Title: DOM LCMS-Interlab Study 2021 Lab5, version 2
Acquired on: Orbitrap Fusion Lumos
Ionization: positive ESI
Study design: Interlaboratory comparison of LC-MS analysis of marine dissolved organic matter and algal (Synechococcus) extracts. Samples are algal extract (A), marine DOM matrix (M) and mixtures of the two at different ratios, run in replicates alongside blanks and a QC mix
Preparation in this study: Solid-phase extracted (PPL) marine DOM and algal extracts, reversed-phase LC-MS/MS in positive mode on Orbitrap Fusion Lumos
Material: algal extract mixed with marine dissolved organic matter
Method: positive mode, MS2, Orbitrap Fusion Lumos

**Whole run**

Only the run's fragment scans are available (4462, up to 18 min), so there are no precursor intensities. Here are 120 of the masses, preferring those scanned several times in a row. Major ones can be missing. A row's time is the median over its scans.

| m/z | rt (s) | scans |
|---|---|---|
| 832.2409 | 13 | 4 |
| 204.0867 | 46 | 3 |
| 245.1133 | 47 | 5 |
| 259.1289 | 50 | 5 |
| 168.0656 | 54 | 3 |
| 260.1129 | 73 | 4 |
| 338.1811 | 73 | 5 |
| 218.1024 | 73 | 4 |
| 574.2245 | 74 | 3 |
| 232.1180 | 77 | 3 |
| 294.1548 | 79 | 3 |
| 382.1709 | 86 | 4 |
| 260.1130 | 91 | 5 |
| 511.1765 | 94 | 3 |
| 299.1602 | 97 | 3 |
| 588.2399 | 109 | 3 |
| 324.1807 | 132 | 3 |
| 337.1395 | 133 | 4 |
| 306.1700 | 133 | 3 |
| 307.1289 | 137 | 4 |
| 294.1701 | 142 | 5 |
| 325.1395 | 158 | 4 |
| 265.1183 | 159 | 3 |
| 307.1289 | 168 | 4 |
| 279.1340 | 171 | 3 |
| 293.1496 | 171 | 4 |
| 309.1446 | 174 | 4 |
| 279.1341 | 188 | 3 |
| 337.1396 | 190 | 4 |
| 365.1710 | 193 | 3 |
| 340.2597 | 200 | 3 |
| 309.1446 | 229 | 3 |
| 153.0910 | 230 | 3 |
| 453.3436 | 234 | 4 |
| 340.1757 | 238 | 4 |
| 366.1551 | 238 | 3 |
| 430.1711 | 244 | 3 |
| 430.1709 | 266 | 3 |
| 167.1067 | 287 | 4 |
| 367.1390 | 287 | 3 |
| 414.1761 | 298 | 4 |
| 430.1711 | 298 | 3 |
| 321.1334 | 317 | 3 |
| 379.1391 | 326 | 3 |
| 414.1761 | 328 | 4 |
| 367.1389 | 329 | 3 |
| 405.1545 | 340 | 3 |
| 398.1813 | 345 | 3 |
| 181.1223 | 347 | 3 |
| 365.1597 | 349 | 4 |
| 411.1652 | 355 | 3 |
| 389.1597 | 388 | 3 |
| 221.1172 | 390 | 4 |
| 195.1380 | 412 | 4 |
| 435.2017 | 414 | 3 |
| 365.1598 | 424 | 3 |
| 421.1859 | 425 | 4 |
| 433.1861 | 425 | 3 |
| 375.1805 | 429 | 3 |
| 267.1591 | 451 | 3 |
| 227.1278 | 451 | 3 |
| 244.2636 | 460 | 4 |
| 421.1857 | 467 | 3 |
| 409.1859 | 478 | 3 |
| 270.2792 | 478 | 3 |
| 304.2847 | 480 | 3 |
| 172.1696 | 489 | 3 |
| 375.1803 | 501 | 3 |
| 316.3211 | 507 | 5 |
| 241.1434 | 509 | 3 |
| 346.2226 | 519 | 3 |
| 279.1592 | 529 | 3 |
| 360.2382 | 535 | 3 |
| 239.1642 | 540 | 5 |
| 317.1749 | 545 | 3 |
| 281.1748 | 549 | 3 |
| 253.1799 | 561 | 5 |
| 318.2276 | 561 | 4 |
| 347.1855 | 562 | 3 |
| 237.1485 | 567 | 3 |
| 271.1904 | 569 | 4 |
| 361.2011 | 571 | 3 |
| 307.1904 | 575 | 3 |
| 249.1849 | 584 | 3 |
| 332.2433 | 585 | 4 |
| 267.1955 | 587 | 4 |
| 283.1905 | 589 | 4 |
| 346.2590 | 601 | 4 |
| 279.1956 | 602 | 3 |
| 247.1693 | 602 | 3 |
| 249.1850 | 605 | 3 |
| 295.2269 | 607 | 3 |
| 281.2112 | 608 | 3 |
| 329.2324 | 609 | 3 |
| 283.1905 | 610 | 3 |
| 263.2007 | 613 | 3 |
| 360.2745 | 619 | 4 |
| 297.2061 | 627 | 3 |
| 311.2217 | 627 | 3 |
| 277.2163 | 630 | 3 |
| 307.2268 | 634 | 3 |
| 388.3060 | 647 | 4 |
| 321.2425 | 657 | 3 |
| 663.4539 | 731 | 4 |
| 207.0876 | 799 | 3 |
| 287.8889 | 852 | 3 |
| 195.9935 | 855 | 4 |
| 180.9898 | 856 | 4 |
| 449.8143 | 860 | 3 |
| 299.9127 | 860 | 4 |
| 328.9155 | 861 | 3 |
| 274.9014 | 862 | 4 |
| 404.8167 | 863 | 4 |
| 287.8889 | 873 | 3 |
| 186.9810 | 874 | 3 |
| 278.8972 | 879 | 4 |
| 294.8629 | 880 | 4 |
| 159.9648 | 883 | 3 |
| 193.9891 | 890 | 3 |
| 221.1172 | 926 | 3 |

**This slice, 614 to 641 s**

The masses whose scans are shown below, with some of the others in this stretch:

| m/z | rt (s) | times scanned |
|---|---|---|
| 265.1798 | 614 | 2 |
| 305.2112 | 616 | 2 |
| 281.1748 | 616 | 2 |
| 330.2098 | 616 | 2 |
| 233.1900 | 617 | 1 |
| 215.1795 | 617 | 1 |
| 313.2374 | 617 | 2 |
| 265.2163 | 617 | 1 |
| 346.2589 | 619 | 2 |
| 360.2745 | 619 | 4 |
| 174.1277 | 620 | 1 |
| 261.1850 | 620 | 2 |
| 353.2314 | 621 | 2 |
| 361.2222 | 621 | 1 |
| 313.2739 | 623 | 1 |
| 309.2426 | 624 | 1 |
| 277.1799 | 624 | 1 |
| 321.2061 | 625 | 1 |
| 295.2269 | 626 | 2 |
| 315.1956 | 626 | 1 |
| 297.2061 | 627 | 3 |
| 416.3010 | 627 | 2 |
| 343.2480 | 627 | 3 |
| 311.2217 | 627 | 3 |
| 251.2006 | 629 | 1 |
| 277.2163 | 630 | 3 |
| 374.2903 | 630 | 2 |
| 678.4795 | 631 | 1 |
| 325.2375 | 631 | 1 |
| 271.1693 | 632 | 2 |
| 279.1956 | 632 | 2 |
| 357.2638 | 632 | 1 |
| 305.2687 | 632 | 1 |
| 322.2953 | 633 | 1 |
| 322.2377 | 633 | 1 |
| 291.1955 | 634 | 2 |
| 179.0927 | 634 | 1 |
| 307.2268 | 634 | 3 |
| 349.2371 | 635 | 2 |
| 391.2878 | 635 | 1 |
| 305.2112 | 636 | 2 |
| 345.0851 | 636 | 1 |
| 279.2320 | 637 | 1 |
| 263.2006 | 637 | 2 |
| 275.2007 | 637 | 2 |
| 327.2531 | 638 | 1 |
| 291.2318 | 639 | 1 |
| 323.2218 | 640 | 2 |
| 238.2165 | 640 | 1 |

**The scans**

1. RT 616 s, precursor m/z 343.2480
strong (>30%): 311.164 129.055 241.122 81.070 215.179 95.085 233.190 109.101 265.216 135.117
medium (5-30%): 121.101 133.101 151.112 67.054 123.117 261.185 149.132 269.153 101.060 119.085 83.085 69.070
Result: Best ion formula, uncertain: C19H35O5+. The call may need more than this one scan. (p = 0.57)

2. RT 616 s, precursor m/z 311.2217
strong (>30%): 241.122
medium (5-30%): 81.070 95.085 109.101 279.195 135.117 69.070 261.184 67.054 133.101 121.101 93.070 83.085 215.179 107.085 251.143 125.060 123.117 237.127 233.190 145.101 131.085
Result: Ion formula C18H31O4+; adduct and structure open.

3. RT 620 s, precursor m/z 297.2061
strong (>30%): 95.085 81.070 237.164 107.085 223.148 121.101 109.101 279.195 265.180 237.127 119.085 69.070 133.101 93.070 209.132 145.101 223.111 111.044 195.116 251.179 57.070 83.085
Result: Ion formula C17H29O4+; adduct and structure open. (p = 0.98)

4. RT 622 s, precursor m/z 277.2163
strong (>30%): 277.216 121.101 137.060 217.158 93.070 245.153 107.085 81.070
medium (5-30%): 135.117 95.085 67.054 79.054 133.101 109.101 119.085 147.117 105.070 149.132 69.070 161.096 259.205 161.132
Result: Peaks explained: 137.060 C8H9O2+, 121.101 C9H13+. Ion formula C18H29O2+; adduct and structure open. (p = 1.00)

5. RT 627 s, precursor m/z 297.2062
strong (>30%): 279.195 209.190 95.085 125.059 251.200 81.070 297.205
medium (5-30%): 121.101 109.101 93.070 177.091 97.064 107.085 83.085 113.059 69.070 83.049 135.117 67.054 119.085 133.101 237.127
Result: Peaks explained: 279.195 C17H27O3+, 209.190 C14H25O+, 95.085 C7H11+. Ion formula C17H29O4+; adduct and structure open. (p = 0.95)

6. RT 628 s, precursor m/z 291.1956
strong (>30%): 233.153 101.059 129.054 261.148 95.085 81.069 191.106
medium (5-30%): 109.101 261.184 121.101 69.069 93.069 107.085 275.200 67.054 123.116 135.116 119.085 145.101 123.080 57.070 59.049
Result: Ion formula C18H27O3+; adduct and structure open. (p = 0.98)

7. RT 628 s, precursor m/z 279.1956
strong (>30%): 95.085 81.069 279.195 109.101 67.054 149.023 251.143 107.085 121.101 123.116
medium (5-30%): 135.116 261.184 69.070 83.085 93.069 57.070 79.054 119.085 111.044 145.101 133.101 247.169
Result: Ion formula C17H27O3+; adduct and structure open. (p = 0.99)

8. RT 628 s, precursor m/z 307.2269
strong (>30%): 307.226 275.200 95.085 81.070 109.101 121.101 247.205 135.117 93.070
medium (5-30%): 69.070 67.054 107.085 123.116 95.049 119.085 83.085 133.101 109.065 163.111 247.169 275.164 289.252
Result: Ion formula C19H31O3+; adduct and structure open. (p = 1.00)

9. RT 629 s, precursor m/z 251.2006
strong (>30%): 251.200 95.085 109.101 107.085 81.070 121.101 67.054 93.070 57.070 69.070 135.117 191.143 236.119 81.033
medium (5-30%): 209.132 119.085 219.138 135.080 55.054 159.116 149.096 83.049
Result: Ion formula C16H27O2+; adduct and structure open. (p = 1.00)

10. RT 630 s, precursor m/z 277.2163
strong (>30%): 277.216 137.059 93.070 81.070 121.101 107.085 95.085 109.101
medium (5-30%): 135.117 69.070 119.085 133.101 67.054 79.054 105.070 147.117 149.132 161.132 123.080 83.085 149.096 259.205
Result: Fragment formulas: 137.059 C8H9O2+, 93.070 C7H9+. Ion formula C18H29O2+; adduct and structure open. (p = 1.00) Likely class: Fatty Acyls.

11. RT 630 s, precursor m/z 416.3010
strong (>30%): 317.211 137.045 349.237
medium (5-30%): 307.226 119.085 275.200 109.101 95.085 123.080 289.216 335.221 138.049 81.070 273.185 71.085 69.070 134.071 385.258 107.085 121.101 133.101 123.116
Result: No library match. No confident formula. By mass alone: 137.045 C5H5N4O+, 123.080 C8H11O+, 119.085 C9H11+, 109.101 C8H13+, 95.085 C7H11+.

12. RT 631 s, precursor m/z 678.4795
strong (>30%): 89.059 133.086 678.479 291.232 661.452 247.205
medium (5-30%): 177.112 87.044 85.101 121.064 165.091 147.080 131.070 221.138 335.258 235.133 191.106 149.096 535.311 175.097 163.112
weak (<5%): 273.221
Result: Assigned product ions: 661.452 C35H65O11+, 291.232 C19H31O2+, 247.205 C17H27O+, 177.112 C8H17O4+, 133.086 C6H13O3+, 89.059 C4H9O2+. [M+NH4]+ of C35H64O11; a weak lead is CCCCCCCCCc1ccc(OCCOCCOCCOCCOCCOCCOCCOCCOCCOCCO)cc1 or something close to it. (p = 0.52). Likely class: Phenol ethers.
Ranked candidates for C35H64O11 [M+NH4]+:
CCCCCCCCCc1ccc(OCCOCCOCCOCCOCCOCCOCCOCCOCCOCCO)cc1 (0.18)
CCCCCCC(C)(C)c1ccc(OCCOCCOCCOCCOCCOCCOCCOCCOCCOCCO)cc1 (0.14)
CC(C)CC(C)CC(C)c1ccc(OCCOCCOCCOCCOCCOCCOCCOCCOCCOCCO)cc1 (0.06)
none of these (0.62)

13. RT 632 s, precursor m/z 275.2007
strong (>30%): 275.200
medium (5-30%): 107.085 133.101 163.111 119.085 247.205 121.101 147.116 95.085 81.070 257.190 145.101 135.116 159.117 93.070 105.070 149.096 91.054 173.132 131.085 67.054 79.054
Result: Ion formula C18H27O2+; adduct and structure open. (p = 1.00) Likely class: Fatty Acyls.

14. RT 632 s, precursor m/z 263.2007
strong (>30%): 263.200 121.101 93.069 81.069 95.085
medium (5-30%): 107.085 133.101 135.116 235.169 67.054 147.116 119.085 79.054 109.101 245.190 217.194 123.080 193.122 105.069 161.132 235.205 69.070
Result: Ion formula C17H27O2+; adduct and structure open. (p = 1.00)

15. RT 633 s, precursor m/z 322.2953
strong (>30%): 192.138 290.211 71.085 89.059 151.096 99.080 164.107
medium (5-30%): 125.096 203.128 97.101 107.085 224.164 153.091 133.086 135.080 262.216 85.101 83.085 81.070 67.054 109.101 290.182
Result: C17H40NO4+; most likely C17H36O4 as [M+NH4]+. No structure assigned. (p = 0.95) Likely class: Organooxygen compounds.

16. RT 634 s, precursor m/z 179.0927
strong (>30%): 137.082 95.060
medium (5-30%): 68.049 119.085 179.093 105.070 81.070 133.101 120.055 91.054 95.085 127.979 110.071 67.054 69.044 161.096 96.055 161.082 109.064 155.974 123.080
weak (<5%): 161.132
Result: Ion formula C8H11N4O+; adduct and structure open. (p = 0.99)

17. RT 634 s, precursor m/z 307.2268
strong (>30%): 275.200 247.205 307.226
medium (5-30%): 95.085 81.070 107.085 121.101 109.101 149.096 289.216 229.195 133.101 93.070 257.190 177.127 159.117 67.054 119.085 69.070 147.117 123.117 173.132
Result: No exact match. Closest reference: FA 18:2;O3 ([M+H-2H2O]+ 293.2111), shifted by +14.0157 (+CH2). That gives C19H31O3+. Probably one more CH2 (methylated form or homolog); the site is not known. The scaffold is a hypothesis.

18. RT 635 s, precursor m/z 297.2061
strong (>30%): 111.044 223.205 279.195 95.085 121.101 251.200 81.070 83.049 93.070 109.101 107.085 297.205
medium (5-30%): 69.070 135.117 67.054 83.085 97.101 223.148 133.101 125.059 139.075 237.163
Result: Fragments: 279.195 C17H27O3+, 223.205 C15H27O+, 111.044 C6H7O2+. Ion formula C17H29O4+; adduct and structure open. (p = 0.94)

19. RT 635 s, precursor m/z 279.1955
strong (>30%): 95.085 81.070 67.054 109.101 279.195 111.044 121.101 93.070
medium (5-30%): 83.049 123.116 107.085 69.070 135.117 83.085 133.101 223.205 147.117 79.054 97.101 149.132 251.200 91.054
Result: Ion formula C17H27O3+; adduct and structure open. (p = 0.99)

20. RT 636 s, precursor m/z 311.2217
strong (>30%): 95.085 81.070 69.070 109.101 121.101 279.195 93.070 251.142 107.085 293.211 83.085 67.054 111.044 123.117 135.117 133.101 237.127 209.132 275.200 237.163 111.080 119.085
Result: Fragments: 95.085 C7H11+, 81.070 C6H9+. Ion formula C18H31O4+; adduct and structure open. (p = 0.99)

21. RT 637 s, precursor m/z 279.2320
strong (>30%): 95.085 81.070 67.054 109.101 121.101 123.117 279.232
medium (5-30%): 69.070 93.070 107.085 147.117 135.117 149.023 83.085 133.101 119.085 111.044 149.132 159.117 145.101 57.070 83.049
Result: Ion formula C18H31O2+; adduct and structure open. (p = 1.00) Likely class: Fatty Acyls.

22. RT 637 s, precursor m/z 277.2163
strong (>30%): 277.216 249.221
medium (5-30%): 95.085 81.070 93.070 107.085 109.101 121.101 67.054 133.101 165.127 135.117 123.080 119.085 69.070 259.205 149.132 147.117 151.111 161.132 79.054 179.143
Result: Ion formula C18H29O2+; adduct and structure open. (p = 1.00)

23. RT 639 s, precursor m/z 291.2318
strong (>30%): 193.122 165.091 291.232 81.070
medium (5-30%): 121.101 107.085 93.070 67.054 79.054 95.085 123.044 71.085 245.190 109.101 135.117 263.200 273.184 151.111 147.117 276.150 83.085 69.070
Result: Ion formula C19H31O2+; adduct and structure open. (p = 1.00)

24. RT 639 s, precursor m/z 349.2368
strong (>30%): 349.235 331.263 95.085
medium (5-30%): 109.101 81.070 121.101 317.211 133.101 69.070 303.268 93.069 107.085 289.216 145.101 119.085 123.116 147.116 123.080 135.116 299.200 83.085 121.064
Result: Best ion formula, uncertain: C21H33O4+. (p = 0.78)

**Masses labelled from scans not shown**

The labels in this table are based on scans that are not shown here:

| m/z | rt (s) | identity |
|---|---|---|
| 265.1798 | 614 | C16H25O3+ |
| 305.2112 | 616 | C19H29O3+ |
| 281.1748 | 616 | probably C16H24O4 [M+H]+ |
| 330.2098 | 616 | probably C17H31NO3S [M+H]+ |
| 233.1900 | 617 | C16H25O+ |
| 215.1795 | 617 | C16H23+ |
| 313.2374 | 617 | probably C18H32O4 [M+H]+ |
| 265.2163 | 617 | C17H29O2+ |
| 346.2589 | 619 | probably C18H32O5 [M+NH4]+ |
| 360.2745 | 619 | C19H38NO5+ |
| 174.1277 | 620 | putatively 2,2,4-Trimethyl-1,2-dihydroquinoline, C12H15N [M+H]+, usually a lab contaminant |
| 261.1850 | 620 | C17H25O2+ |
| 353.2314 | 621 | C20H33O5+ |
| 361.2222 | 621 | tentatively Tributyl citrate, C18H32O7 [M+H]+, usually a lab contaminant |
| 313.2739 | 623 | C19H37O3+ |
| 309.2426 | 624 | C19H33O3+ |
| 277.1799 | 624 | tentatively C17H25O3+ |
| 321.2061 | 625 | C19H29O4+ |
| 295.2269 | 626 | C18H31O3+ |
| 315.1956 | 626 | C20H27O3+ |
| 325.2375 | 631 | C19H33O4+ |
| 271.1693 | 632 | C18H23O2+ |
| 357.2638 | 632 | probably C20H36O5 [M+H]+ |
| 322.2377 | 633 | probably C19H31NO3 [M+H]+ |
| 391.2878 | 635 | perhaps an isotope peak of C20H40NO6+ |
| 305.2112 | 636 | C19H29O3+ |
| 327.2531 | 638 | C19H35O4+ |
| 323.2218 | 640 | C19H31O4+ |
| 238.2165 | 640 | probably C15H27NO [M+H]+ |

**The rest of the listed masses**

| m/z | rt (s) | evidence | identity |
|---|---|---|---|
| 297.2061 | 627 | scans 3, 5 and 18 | C17H29O4+ |
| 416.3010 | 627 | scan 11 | unknown |
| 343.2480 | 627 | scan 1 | tentatively C19H35O5+ |
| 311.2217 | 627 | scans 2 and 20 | probably C18H31O4+ |
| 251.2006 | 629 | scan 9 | C16H27O2+ |
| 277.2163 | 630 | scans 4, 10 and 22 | C18H29O2+ |
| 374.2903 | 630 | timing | probably [M+NH4]+ of the molecule that gives 357.2638 (C20H36O5) |
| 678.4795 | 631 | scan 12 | tentatively CCCCCCCCCc1ccc(OCCOCCOCCOCCOCCOCCOCCOCCOCCOCCO)cc1 or an isomer, C35H64O11 [M+NH4]+, usually a lab contaminant |
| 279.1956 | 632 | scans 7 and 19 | C17H27O3+ |
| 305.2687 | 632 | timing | probably [M+H]+ of the molecule that gives 322.2953 (C17H36O4) |
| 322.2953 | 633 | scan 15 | probably C17H36O4 [M+NH4]+ |
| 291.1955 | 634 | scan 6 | C18H27O3+ |
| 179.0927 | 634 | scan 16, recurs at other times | C8H11N4O+ (perhaps background, or a peak's tail) |
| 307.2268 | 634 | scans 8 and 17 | C19H31O3+ |
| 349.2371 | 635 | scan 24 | tentatively C21H33O4+ |
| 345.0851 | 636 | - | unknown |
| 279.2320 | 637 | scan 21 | C18H31O2+ |
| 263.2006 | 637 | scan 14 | C17H27O2+ |
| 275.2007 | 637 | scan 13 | C18H27O2+ |
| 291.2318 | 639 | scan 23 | C19H31O2+ |

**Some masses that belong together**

- At 632 s, 2 masses probably come from one molecule, C20H36O5: 357.2638 [M+H]+ and 374.2903 [M+NH4]+.
- At 633 s, 2 masses probably come from one molecule, C17H36O4: 322.2953 [M+NH4]+ and 305.2687 [M+H]+.